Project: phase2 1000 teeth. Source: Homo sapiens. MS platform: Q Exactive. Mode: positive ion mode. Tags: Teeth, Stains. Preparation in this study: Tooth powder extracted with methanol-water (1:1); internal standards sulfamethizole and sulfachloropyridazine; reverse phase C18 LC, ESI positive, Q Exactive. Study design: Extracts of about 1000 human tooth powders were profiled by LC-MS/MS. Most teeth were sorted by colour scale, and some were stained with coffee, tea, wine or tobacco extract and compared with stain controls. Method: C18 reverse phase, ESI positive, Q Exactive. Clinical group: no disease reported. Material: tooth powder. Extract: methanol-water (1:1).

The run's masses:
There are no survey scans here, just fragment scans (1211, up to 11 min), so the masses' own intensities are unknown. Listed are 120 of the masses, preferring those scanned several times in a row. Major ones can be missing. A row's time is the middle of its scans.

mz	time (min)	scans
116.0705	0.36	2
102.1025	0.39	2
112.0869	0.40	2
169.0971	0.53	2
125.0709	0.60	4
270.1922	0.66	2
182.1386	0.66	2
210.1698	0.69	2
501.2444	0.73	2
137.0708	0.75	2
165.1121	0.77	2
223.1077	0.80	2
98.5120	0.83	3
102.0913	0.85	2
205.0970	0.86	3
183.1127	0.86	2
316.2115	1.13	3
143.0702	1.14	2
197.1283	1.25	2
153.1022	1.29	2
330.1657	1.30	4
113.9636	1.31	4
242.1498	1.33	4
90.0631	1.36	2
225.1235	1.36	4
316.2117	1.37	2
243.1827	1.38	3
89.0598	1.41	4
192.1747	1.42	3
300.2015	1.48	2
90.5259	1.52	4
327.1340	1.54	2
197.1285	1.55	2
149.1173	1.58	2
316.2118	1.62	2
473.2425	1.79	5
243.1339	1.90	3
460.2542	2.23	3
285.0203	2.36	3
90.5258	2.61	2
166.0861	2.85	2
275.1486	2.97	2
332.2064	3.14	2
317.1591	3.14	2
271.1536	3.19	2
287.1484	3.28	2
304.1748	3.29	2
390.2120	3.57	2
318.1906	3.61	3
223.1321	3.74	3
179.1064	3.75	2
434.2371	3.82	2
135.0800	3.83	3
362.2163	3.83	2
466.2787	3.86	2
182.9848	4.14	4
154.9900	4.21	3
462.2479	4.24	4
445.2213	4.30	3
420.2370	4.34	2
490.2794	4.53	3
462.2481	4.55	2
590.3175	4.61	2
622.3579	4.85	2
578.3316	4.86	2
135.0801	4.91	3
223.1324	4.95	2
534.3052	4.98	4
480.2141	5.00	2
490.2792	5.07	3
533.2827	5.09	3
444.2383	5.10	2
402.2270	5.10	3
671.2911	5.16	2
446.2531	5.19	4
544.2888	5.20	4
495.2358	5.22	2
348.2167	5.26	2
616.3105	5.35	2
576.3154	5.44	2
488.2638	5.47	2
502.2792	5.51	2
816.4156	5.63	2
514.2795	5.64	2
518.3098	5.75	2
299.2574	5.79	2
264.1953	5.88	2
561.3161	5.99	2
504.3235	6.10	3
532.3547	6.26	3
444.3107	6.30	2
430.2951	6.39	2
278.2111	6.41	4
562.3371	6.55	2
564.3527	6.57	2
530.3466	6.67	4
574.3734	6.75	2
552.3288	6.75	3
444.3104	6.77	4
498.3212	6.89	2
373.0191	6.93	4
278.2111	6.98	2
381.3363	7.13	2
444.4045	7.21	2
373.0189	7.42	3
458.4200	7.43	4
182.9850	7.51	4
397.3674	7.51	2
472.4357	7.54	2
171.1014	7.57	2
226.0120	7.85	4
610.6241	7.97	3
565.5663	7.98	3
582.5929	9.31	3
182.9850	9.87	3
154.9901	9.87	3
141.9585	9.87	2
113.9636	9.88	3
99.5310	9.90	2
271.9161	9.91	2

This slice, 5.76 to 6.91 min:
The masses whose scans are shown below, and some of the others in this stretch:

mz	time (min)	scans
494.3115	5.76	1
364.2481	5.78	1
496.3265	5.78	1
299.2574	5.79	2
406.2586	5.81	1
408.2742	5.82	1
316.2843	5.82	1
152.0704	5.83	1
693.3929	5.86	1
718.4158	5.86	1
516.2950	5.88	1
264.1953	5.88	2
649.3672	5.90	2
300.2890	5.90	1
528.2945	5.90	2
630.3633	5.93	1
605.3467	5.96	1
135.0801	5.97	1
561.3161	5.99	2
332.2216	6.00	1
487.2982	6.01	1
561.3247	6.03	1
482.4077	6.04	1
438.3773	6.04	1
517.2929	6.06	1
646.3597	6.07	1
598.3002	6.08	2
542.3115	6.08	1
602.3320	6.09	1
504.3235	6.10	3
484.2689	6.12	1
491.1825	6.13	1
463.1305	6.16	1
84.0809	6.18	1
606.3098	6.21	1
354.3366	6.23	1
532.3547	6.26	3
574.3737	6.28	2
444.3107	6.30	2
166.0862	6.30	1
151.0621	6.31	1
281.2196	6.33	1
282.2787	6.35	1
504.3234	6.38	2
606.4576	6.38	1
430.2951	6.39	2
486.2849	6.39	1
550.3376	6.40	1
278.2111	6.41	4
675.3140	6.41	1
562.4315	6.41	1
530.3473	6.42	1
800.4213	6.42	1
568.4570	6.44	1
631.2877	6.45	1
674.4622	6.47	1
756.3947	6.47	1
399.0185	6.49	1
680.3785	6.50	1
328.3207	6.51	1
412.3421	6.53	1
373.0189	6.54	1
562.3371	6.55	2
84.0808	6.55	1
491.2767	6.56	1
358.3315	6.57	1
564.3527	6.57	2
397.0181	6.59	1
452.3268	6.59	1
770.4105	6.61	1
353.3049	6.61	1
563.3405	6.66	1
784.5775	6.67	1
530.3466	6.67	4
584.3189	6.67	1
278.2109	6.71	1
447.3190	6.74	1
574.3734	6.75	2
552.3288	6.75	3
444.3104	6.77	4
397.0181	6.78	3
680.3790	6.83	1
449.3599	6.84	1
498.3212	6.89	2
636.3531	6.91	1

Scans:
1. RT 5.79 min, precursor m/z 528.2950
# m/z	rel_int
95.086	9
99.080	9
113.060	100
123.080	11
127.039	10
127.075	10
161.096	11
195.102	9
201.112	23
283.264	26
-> Likely formula C30H38O7 ([M+NH4]+, ion C30H42NO7+). (p = 0.78).
Fragment ions: m/z 283.264 C18H35O2+; m/z 201.112 C10H17O4+; m/z 195.102 C11H15O3+; m/z 161.096 C11H13O+; m/z 127.075 C7H11O2+; m/z 127.039 C6H7O3+; m/z 123.080 C8H11O+; m/z 113.060 C6H9O2+; m/z 99.080 C6H11O+; m/z 95.086 C7H11+

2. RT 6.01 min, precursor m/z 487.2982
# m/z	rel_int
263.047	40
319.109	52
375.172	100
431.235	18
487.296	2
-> Tentatively CC(C)(C)c1cc2c(c(C(C)(C)C)c1)OP(=O)(O)Oc1c(cc(C(C)(C)C)cc1C(C)(C)C)C2 (C29H43O4P, [M+H]+). (p = 0.54).
Fragment ions: m/z 487.296 C29H44O4P+ (precursor); m/z 431.235 C25H36O4P+ (C4H8 lost); m/z 375.172 C21H28O4P+; m/z 319.109 C17H20O4P+; m/z 263.047 C13H12O4P+
Chance of each structure for C29H43O4P [M+H]+: CC(C)(C)c1cc2c(c(C(C)(C)C)c1)OP(=O)(O)Oc1c(cc(C(C)(C)C)cc1C(C)(C)C)C2 (54%); CC(C)(C)c1ccc2c(C(C)(C)C)c1Cc1c(C(C)(C)C)ccc(c1C(C)(C)C)OP(=O)(O)O2 (4%); COP1(=O)Oc2c(cc(C(C)(C)C)cc2C(C)(C)C)-c2cc(C(C)(C)C)cc(C(C)(C)C)c2O1 (4%); CC(C)(C)c1cc2c(c(C(C)(C)C)c1)Cc1c(cc(C(C)(C)C)cc1C(C)(C)C)OP(=O)(O)O2 (4%); not listed (34%)

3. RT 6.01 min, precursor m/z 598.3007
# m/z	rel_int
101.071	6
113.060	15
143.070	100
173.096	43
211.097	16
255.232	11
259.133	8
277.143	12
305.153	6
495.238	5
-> [M+NH4]+ of C33H40O9, probably C=C(C)C(=O)OCC(O)COc1ccc(C(C)(C)c2ccc(OCC(COC(=O)C(=C)C)OC(=O)C(=C)C)cc2)cc1. (p = 0.74). Likely class: Benzene and substituted derivatives.
Fragment ions: m/z 495.238 C29H35O7+; m/z 305.153 C21H21O2+; m/z 277.143 C16H21O4+ from *C(C)(C)c1ccc(OCC(O)COC(=O)C(=C)C)cc1; m/z 259.133 C16H19O3+; m/z 255.232 C16H31O2+; m/z 211.097 C11H15O4+ from *CC(COC(=O)C(=C)C)OC(=O)C(=C)C; m/z 173.096 C12H13O+; m/z 143.070 C7H11O3+ from *CC(O)COC(=O)C(=C)C; m/z 113.060 C6H9O2+
Chance of each structure for C33H40O9 [M+NH4]+: C=C(C)C(=O)OCC(O)COc1ccc(C(C)(C)c2ccc(OCC(COC(=O)C(=C)C)OC(=O)C(=C)C)cc2)cc1 (74%); C=C(C)OC(=O)CC(O)COc1ccc(C(C)(C)c2ccc(OCC(COC(=O)C(=C)C)OC(=O)C(=C)C)cc2)cc1 (4%); not listed (22%)

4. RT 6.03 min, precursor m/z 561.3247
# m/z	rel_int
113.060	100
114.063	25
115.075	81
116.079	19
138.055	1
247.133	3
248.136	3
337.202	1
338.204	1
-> Fragments with one fitting formula: 115.075 C6H11O2+, 113.060 C6H9O2+. No confident formula. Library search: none.

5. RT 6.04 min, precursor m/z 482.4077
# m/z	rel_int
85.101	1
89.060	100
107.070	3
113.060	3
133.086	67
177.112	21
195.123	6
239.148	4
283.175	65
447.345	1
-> Likely formula C25H52O7 ([M+NH4]+, ion C25H56NO7+). (p = 0.89).
Fragment ions: m/z 283.175 C12H27O7+; m/z 239.148 C10H23O6+; m/z 195.123 C8H19O5+
Chance of each structure for C25H52O7 [M+NH4]+: CCCCCCCCCCCCCOCCOCCOCCOCCOCCOCCO (27%); CCCCCCCCCCCC(C)OCCOCCOCCOCCOCCOCCO (in silico) (8%); not listed (65%)

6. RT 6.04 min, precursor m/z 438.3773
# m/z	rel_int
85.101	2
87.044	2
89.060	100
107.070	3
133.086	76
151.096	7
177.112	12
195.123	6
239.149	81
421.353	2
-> Likely formula C23H48O6 ([M+NH4]+, ion C23H52NO6+). (p = 0.89).
Fragment ions: m/z 239.149 C10H23O6+; m/z 195.123 C8H19O5+; m/z 151.096 C6H15O4+
Chance of each structure for C23H48O6 [M+NH4]+: 2-[2-[2-[2-(2-tridecoxyethoxy)ethoxy]ethoxy]ethoxy]ethanol, CCCCCCCCCCCCCOCCOCCOCCOCCOCCO (20%); CCCCCCCCCCCC(C)OCCOCCOCCOCCOCCO (in silico) (11%); not listed (69%)

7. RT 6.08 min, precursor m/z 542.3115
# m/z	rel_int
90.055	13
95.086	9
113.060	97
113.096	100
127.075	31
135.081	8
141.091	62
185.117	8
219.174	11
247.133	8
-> Likely formula C31H40O7 ([M+NH4]+, ion C31H44NO7+). (p = 0.76).
Fragment ions: m/z 247.133 C15H19O3+; m/z 219.174 C15H23O+; m/z 185.117 C10H17O3+; m/z 141.091 C8H13O2+; m/z 135.081 C9H11O+; m/z 127.075 C7H11O2+; m/z 113.096 C7H13O+; m/z 113.060 C6H9O2+; m/z 95.086 C7H11+

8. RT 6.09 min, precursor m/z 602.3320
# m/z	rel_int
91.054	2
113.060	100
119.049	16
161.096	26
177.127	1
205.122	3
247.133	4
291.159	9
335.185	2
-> Tentatively C=C(C)C(=O)OCCOCCOCCOc1ccc(C(C)(C)c2ccc(OCCOCCOC(=O)C(=C)C)cc2)cc1 (C33H44O9, [M+NH4]+). (p = 0.68).
Fragment ions: m/z 291.159 C17H23O4+; m/z 161.096 C11H13O+; m/z 119.049 C8H7O+; m/z 113.060 C6H9O2+
Chance of each structure for C33H44O9 [M+NH4]+: C=C(C)C(=O)OCCOCCOCCOc1ccc(C(C)(C)c2ccc(OCCOCCOC(=O)C(=C)C)cc2)cc1 (68%); not listed (32%)

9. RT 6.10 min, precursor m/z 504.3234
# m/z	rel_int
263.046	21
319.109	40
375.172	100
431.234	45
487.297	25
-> Tentatively CC(C)(C)c1cc2c(c(C(C)(C)C)c1)OP(=O)(O)Oc1c(cc(C(C)(C)C)cc1C(C)(C)C)C2 (C29H43O4P, [M+NH4]+). (p = 0.63).
Fragment ions: m/z 487.297 C29H44O4P+ (NH3 lost); m/z 431.234 C25H36O4P+ (C4H11N lost); m/z 375.172 C21H28O4P+; m/z 319.109 C17H20O4P+; m/z 263.046 C13H12O4P+
Chance of each structure for C29H43O4P [M+NH4]+: CC(C)(C)c1cc2c(c(C(C)(C)C)c1)OP(=O)(O)Oc1c(cc(C(C)(C)C)cc1C(C)(C)C)C2 (63%); not listed (37%)

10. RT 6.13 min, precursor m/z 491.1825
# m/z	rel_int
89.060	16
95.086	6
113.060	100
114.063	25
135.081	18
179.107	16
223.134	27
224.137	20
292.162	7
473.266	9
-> Fragments with one fitting formula: 135.081 C9H11O+, 113.060 C6H9O2+, 95.086 C7H11+, 89.060 C4H9O2+. No confident formula. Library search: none.

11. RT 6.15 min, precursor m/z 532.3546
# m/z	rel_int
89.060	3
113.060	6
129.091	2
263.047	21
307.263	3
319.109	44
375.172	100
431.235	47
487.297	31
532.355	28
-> Mass differences fit C2H7N to 487.297. Fragments with one fitting formula: 113.060 C6H9O2+. Ranked ion formulas (unconfirmed): C31H51NO4P+, score 0.41. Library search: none.

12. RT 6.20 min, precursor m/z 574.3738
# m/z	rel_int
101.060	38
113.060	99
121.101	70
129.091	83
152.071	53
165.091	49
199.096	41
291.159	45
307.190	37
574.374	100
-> Best ion formula, uncertain: C33H52NO7+. (p = 0.77).
Fragment ions: m/z 574.374 C33H52NO7+ (precursor); m/z 307.190 C18H27O4+; m/z 291.159 C17H23O4+; m/z 199.096 C10H15O4+; m/z 165.091 C10H13O2+; m/z 152.071 C8H10NO2+; m/z 129.091 C7H13O2+; m/z 121.101 C9H13+; m/z 113.060 C6H9O2+; m/z 101.060 C5H9O2+

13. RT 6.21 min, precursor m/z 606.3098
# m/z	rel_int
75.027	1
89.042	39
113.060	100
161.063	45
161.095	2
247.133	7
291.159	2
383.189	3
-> Fragments with one fitting formula: 113.060 C6H9O2+. Ranked ion formulas (unconfirmed): C32H48NO8S+, score 0.09. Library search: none.

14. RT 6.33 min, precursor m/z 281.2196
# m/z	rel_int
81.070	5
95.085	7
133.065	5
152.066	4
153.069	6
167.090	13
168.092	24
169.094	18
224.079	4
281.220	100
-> Fragments with one fitting formula: 81.070 C6H9+. No confident formula. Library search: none.

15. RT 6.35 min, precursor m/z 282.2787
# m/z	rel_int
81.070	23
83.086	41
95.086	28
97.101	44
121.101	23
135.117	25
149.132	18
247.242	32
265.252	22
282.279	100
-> A weak lead: FA 18:1 amide, C18H35NO, [M+H]+. (p = 0.52).
Fragment ions: m/z 282.279 C18H36NO+ (precursor); m/z 265.252 C18H33O+ (NH3 lost); m/z 247.242 C18H31+ (H2O + NH3 lost); m/z 149.132 C11H17+; m/z 135.117 C10H15+; m/z 121.101 C9H13+; m/z 97.101 C7H13+; m/z 95.086 C7H11+; m/z 83.086 C6H11+; m/z 81.070 C6H9+

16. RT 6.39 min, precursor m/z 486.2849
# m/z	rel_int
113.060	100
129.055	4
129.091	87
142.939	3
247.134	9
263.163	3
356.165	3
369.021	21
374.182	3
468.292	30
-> Best ion formula, uncertain: C28H40NO6+. (p = 0.87).
Fragment ions: m/z 247.134 C15H19O3+; m/z 129.091 C7H13O2+; m/z 113.060 C6H9O2+
Chance of each structure: C=C(C)C(=O)OCCOc1ccc(C(C)(C)c2ccc(OCCOC(=O)C(C)(C)C)cc2)cc1 as [M+NH4]+ (12%); CC1=CCC(c2ccc3oc(C)nc3c2)OC(=O)CC(O)C(C)(C)C(=O)C(C)C(O)C(C)CCC1 as [M+H]+ (5%); not listed (83%)

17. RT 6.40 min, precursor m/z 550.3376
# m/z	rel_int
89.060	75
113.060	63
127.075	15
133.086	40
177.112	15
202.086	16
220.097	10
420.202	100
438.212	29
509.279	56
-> Ranked ion formulas (unconfirmed): C30H48NO8+, score 0.59. Assuming C30H48NO8+: peaks explained: 438.212 C22H32NO8+, 420.202 C22H30NO7+, 220.097 C12H14NO3+, 202.086 C12H12NO2+, 127.075 C7H11O2+, 113.060 C6H9O2+. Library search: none.

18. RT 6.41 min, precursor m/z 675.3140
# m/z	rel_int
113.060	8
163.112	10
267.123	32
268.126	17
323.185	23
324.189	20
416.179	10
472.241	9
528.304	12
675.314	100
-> Fragments with one fitting formula: 163.112 C11H15O+, 113.060 C6H9O2+. Ranked ion formulas (unconfirmed): C37H48NaO10+, score 0.08. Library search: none.

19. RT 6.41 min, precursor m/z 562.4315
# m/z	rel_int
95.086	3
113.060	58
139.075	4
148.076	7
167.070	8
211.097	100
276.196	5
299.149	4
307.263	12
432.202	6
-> Tentatively CCCCCC=CCC=CCCCCCCCC(=O)OCCOCCOCCOCCOCCOCCO or a related isomer (C30H56O8, [M+NH4]+). (p = 0.61).
Fragment ions: m/z 307.263 C20H35O2+; m/z 299.149 C15H23O6+; m/z 276.196 C17H26NO2+; m/z 211.097 C11H15O4+; m/z 167.070 C9H11O3+; m/z 113.060 C6H9O2+

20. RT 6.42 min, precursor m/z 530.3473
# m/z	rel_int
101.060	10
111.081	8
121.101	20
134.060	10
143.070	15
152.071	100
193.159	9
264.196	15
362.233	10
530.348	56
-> Likely formula C31H47NO6 ([M+H]+, ion C31H48NO6+). (p = 0.83).
Fragment ions: m/z 530.348 C31H48NO6+ (precursor); m/z 362.233 C21H32NO4+; m/z 264.196 C16H26NO2+; m/z 193.159 C13H21O+; m/z 152.071 C8H10NO2+; m/z 143.070 C7H11O3+; m/z 134.060 C8H8NO+; m/z 121.101 C9H13+; m/z 111.081 C7H11O+; m/z 101.060 C5H9O2+

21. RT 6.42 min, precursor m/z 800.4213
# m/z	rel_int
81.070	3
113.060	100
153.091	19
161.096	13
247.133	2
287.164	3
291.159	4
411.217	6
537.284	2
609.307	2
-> Best ion formula, uncertain: C43H62NO13+. (p = 0.51).
Fragment ions: m/z 411.217 C25H31O5+; m/z 161.096 C11H13O+; m/z 153.091 C9H13O2+; m/z 113.060 C6H9O2+

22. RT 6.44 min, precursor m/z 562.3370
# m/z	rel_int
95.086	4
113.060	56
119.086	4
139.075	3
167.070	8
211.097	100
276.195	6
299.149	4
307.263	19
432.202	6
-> Best ion formula, uncertain: C31H48NO8+. (p = 0.64).
Fragment ions: m/z 432.202 C23H30NO7+; m/z 307.263 C20H35O2+; m/z 299.149 C15H23O6+; m/z 276.195 C17H26NO2+; m/z 211.097 C11H15O4+; m/z 167.070 C9H11O3+; m/z 119.086 C9H11+; m/z 113.060 C6H9O2+; m/z 95.086 C7H11+

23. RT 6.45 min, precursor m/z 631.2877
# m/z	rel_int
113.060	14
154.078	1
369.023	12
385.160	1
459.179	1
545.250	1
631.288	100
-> Ranked ion formulas (unconfirmed): C35H44NaO9+, score 0.46. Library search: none.

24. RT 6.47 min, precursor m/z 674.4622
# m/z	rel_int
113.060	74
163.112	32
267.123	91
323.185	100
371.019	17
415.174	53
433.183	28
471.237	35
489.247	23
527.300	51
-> [M+NH4]+ of C39H60O8, probably CC(C)(C)c1cc(CCC(=O)OCC(CO)(CO)COC(=O)CCc2cc(C(C)(C)C)c(O)c(C(C)(C)C)c2)cc(C(C)(C)C)c1O. (p = 0.75). Likely class: Benzene and substituted derivatives.
Fragment ions: m/z 489.247 C27H37O8+; m/z 323.185 C18H27O5+; m/z 267.123 C14H19O5+; m/z 163.112 C11H15O+; m/z 113.060 C6H9O2+
Chance of each structure for C39H60O8 [M+NH4]+: CC(C)(C)c1cc(CCC(=O)OCC(CO)(CO)COC(=O)CCc2cc(C(C)(C)C)c(O)c(C(C)(C)C)c2)cc(C(C)(C)C)c1O (75%); not listed (25%)

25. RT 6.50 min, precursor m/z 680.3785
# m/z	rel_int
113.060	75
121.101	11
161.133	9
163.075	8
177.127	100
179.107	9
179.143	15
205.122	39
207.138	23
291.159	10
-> Best ion formula, uncertain: C39H54NO9+. (p = 0.50).
Fragment ions: m/z 291.159 C17H23O4+; m/z 207.138 C13H19O2+; m/z 205.122 C13H17O2+; m/z 179.143 C12H19O+; m/z 179.107 C11H15O2+; m/z 177.127 C12H17O+; m/z 163.075 C10H11O2+; m/z 161.133 C12H17+; m/z 121.101 C9H13+; m/z 113.060 C6H9O2+

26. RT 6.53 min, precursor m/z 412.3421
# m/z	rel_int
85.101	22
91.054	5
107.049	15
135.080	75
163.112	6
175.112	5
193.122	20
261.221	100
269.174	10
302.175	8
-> Fragments with one fitting formula: 163.112 C11H15O+, 91.054 C7H7+, 85.101 C6H13+. Ranked ion formulas (unconfirmed): C24H46NO4+, score 0.46. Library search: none.

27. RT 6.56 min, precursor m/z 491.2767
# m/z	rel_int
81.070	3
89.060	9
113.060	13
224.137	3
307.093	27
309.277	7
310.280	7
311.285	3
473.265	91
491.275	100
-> Mass differences fit H2O to 473.265. Fragments with one fitting formula: 113.060 C6H9O2+, 89.060 C4H9O2+. No confident formula. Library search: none.

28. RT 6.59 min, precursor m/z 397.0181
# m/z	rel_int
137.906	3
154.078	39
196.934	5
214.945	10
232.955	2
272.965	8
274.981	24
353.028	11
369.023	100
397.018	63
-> Mass differences fit CO to 369.023, CO2 to 353.028. Ranked ion formulas (unconfirmed): C19H14BrN2O3+, score 0.13. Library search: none.

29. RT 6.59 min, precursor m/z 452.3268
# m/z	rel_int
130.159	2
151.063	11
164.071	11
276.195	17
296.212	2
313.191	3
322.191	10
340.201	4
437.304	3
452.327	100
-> Likely formula C28H41N3O2 ([M+H]+, ion C28H42N3O2+). (p = 0.73).
Fragment ions: m/z 452.327 C28H42N3O2+ (precursor); m/z 437.304 C27H39N3O2+•; m/z 340.201 C20H26N3O2+; m/z 322.191 C20H24N3O+; m/z 313.191 C19H25N2O2+; m/z 296.212 C19H26N3+; m/z 276.195 C17H26NO2+; m/z 164.071 C9H10NO2+; m/z 151.063 C8H9NO2+•; m/z 130.159 C8H20N+

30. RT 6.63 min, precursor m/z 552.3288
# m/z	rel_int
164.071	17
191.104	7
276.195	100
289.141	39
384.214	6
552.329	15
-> Best ion formula, uncertain: C31H47NNaO6+. Another ion of the same compound would help confirm this. (p = 0.82).
Fragment ions: m/z 552.329 C31H47NNaO6+ (precursor); m/z 384.214 C21H31NNaO4+; m/z 289.141 C15H22NaO4+; m/z 276.195 C17H26NO2+; m/z 191.104 C10H16NaO2+; m/z 164.071 C9H10NO2+

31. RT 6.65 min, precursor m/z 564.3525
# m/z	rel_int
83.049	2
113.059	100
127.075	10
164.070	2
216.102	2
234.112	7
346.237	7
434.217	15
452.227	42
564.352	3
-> Likely formula C31H49NO8 ([M+H]+, ion C31H50NO8+). (p = 0.73).
Fragment ions: m/z 564.352 C31H50NO8+ (precursor); m/z 452.227 C23H34NO8+; m/z 434.217 C23H32NO7+; m/z 346.237 C21H32NO3+; m/z 234.112 C13H16NO3+; m/z 127.075 C7H11O2+; m/z 113.059 C6H9O2+

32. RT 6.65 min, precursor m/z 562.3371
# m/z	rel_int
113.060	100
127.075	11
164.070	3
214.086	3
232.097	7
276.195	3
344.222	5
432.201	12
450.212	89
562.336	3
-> Best ion formula, uncertain: C31H48NO8+. (p = 0.53).
Fragment ions: m/z 562.336 C31H48NO8+ (precursor); m/z 450.212 C23H32NO8+; m/z 432.201 C23H30NO7+; m/z 344.222 C21H30NO3+; m/z 232.097 C13H14NO3+; m/z 127.075 C7H11O2+; m/z 113.060 C6H9O2+

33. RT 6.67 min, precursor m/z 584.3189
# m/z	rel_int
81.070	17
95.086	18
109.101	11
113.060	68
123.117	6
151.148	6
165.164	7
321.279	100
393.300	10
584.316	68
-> Fragments with one fitting formula: 165.164 C12H21+, 151.148 C11H19+, 123.117 C9H15+, 109.101 C8H13+, 95.086 C7H11+, 81.070 C6H9+. Ranked ion formulas (unconfirmed): C31H47NNaO8+, score 0.11. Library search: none.

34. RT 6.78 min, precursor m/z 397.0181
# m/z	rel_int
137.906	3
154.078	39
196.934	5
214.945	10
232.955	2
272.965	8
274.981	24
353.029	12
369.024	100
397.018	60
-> Mass differences fit CO to 369.024, CO2 to 353.029. Ranked ion formulas (unconfirmed): C19H14BrN2O3+, score 0.13. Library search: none.

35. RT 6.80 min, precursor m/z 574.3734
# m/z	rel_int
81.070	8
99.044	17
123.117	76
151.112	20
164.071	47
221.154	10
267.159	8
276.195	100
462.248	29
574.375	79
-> Likely formula C33H51NO7 ([M+H]+, ion C33H52NO7+). (p = 0.72).
Fragment ions: m/z 574.375 C33H52NO7+ (precursor); m/z 462.248 C25H36NO7+; m/z 276.195 C17H26NO2+; m/z 267.159 C15H23O4+; m/z 221.154 C14H21O2+; m/z 164.071 C9H10NO2+; m/z 151.112 C10H15O+; m/z 123.117 C9H15+; m/z 99.044 C5H7O2+; m/z 81.070 C6H9+

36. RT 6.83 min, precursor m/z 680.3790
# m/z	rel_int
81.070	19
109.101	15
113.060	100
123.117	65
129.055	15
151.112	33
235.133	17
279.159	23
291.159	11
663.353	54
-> Mass differences fit NH3 to 663.353. Ranked ion formulas (unconfirmed): C39H54NO9+, score 0.72. Assuming C39H54NO9+: assigned product ions: 663.353 C39H51O9+, 291.159 C17H23O4+, 279.159 C16H23O4+, 235.133 C14H19O3+, 151.112 C10H15O+, 129.055 C6H9O3+, 123.117 C9H15+, 113.060 C6H9O2+, 109.101 C8H13+, 81.070 C6H9+. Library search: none.

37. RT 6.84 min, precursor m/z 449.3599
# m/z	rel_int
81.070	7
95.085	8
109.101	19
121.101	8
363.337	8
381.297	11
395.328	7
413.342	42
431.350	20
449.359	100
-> Mass differences fit H2O to 431.350, 3 H2O to 395.328, C5H8 to 381.297. Ranked ion formulas (unconfirmed): C28H49O4+, score 0.82. Assuming C28H49O4+: fragment formulas: 431.350 C28H47O3+, 413.342 C28H45O2+, 121.101 C9H13+, 109.101 C8H13+, 95.085 C7H11+, 81.070 C6H9+. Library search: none. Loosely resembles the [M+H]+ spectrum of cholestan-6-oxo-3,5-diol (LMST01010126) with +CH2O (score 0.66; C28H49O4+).

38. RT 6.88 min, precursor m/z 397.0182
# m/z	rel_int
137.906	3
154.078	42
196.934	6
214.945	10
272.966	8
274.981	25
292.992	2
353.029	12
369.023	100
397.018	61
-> Mass differences fit CO to 369.023, CO2 to 353.029. Ranked ion formulas (unconfirmed): C19H14BrN2O3+, score 0.13. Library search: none.

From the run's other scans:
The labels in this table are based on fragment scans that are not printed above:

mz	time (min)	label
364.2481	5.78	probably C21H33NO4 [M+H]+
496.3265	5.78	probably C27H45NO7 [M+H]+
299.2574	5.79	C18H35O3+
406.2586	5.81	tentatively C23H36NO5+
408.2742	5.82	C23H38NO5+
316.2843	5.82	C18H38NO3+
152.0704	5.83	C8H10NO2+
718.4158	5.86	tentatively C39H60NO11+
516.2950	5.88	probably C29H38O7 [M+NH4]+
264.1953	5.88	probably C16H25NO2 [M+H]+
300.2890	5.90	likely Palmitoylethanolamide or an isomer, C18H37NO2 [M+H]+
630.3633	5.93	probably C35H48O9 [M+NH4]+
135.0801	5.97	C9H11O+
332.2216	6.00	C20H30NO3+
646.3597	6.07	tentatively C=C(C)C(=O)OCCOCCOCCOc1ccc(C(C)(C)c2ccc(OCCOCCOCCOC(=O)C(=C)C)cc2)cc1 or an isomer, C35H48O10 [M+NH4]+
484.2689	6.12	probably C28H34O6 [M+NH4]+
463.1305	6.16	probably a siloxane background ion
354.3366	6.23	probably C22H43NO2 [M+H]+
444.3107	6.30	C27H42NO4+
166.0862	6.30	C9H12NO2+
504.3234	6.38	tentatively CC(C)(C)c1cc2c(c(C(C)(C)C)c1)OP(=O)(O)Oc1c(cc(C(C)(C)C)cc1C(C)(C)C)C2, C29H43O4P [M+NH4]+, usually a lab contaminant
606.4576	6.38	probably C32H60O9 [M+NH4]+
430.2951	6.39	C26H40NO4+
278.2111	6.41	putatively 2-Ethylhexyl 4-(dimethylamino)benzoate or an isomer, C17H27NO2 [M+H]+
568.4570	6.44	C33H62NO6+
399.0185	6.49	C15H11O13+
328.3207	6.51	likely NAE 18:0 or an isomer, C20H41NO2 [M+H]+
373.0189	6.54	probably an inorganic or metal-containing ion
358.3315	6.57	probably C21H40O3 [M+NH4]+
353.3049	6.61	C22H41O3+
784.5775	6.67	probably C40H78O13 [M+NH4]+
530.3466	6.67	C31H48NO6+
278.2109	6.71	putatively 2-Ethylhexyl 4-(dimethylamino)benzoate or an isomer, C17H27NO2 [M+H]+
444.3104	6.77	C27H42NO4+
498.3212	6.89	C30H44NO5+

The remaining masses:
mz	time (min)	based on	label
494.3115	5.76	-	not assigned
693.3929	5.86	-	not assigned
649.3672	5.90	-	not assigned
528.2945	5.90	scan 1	probably C30H38O7 [M+NH4]+
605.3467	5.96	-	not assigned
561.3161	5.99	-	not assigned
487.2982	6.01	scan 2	tentatively CC(C)(C)c1cc2c(c(C(C)(C)C)c1)OP(=O)(O)Oc1c(cc(C(C)(C)C)cc1C(C)(C)C)C2, C29H43O4P [M+H]+, usually a lab contaminant
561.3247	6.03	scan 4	not assigned
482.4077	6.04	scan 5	probably C25H52O7 [M+NH4]+
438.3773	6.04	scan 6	probably C23H48O6 [M+NH4]+
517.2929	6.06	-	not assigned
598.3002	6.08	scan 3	likely C=C(C)C(=O)OCC(O)COc1ccc(C(C)(C)c2ccc(OCC(COC(=O)C(=C)C)OC(=O)C(=C)C)cc2)cc1, C33H40O9 [M+NH4]+
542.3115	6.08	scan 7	probably C31H40O7 [M+NH4]+
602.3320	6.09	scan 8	tentatively C=C(C)C(=O)OCCOCCOCCOc1ccc(C(C)(C)c2ccc(OCCOCCOC(=O)C(=C)C)cc2)cc1, C33H44O9 [M+NH4]+, usually a lab contaminant
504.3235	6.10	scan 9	tentatively CC(C)(C)c1cc2c(c(C(C)(C)C)c1)OP(=O)(O)Oc1c(cc(C(C)(C)C)cc1C(C)(C)C)C2, C29H43O4P [M+NH4]+, usually a lab contaminant
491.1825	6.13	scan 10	not assigned
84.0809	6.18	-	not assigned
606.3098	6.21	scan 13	not assigned
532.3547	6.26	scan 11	not assigned
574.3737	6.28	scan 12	tentatively C33H52NO7+
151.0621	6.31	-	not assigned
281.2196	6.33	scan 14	not assigned
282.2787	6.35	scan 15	tentatively FA 18:1 amide, C18H35NO [M+H]+, usually a lab contaminant
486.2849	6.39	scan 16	tentatively C28H40NO6+
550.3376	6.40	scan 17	not assigned
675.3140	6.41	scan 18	not assigned
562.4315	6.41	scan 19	tentatively CCCCCC=CCC=CCCCCCCCC(=O)OCCOCCOCCOCCOCCOCCO or an isomer, C30H56O8 [M+NH4]+, usually a lab contaminant
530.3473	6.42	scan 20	probably C31H47NO6 [M+H]+
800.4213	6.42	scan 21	tentatively C43H62NO13+
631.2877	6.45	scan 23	not assigned
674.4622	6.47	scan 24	likely CC(C)(C)c1cc(CCC(=O)OCC(CO)(CO)COC(=O)CCc2cc(C(C)(C)C)c(O)c(C(C)(C)C)c2)cc(C(C)(C)C)c1O, C39H60O8 [M+NH4]+, usually a lab contaminant
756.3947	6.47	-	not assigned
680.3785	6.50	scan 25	tentatively C39H54NO9+
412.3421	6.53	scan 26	not assigned
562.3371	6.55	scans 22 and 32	tentatively C31H48NO8+
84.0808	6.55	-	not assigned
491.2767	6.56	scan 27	not assigned
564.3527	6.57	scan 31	probably C31H49NO8 [M+H]+
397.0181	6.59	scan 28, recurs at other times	not assigned (perhaps background, or a peak's tail)
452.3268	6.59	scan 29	probably C28H41N3O2 [M+H]+
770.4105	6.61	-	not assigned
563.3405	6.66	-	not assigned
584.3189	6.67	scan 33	not assigned
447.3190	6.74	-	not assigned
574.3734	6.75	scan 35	probably C33H51NO7 [M+H]+
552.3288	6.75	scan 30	tentatively C31H47NNaO6+
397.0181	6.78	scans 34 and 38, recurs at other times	not assigned (perhaps background, or a peak's tail)
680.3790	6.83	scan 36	not assigned
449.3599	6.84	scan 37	not assigned
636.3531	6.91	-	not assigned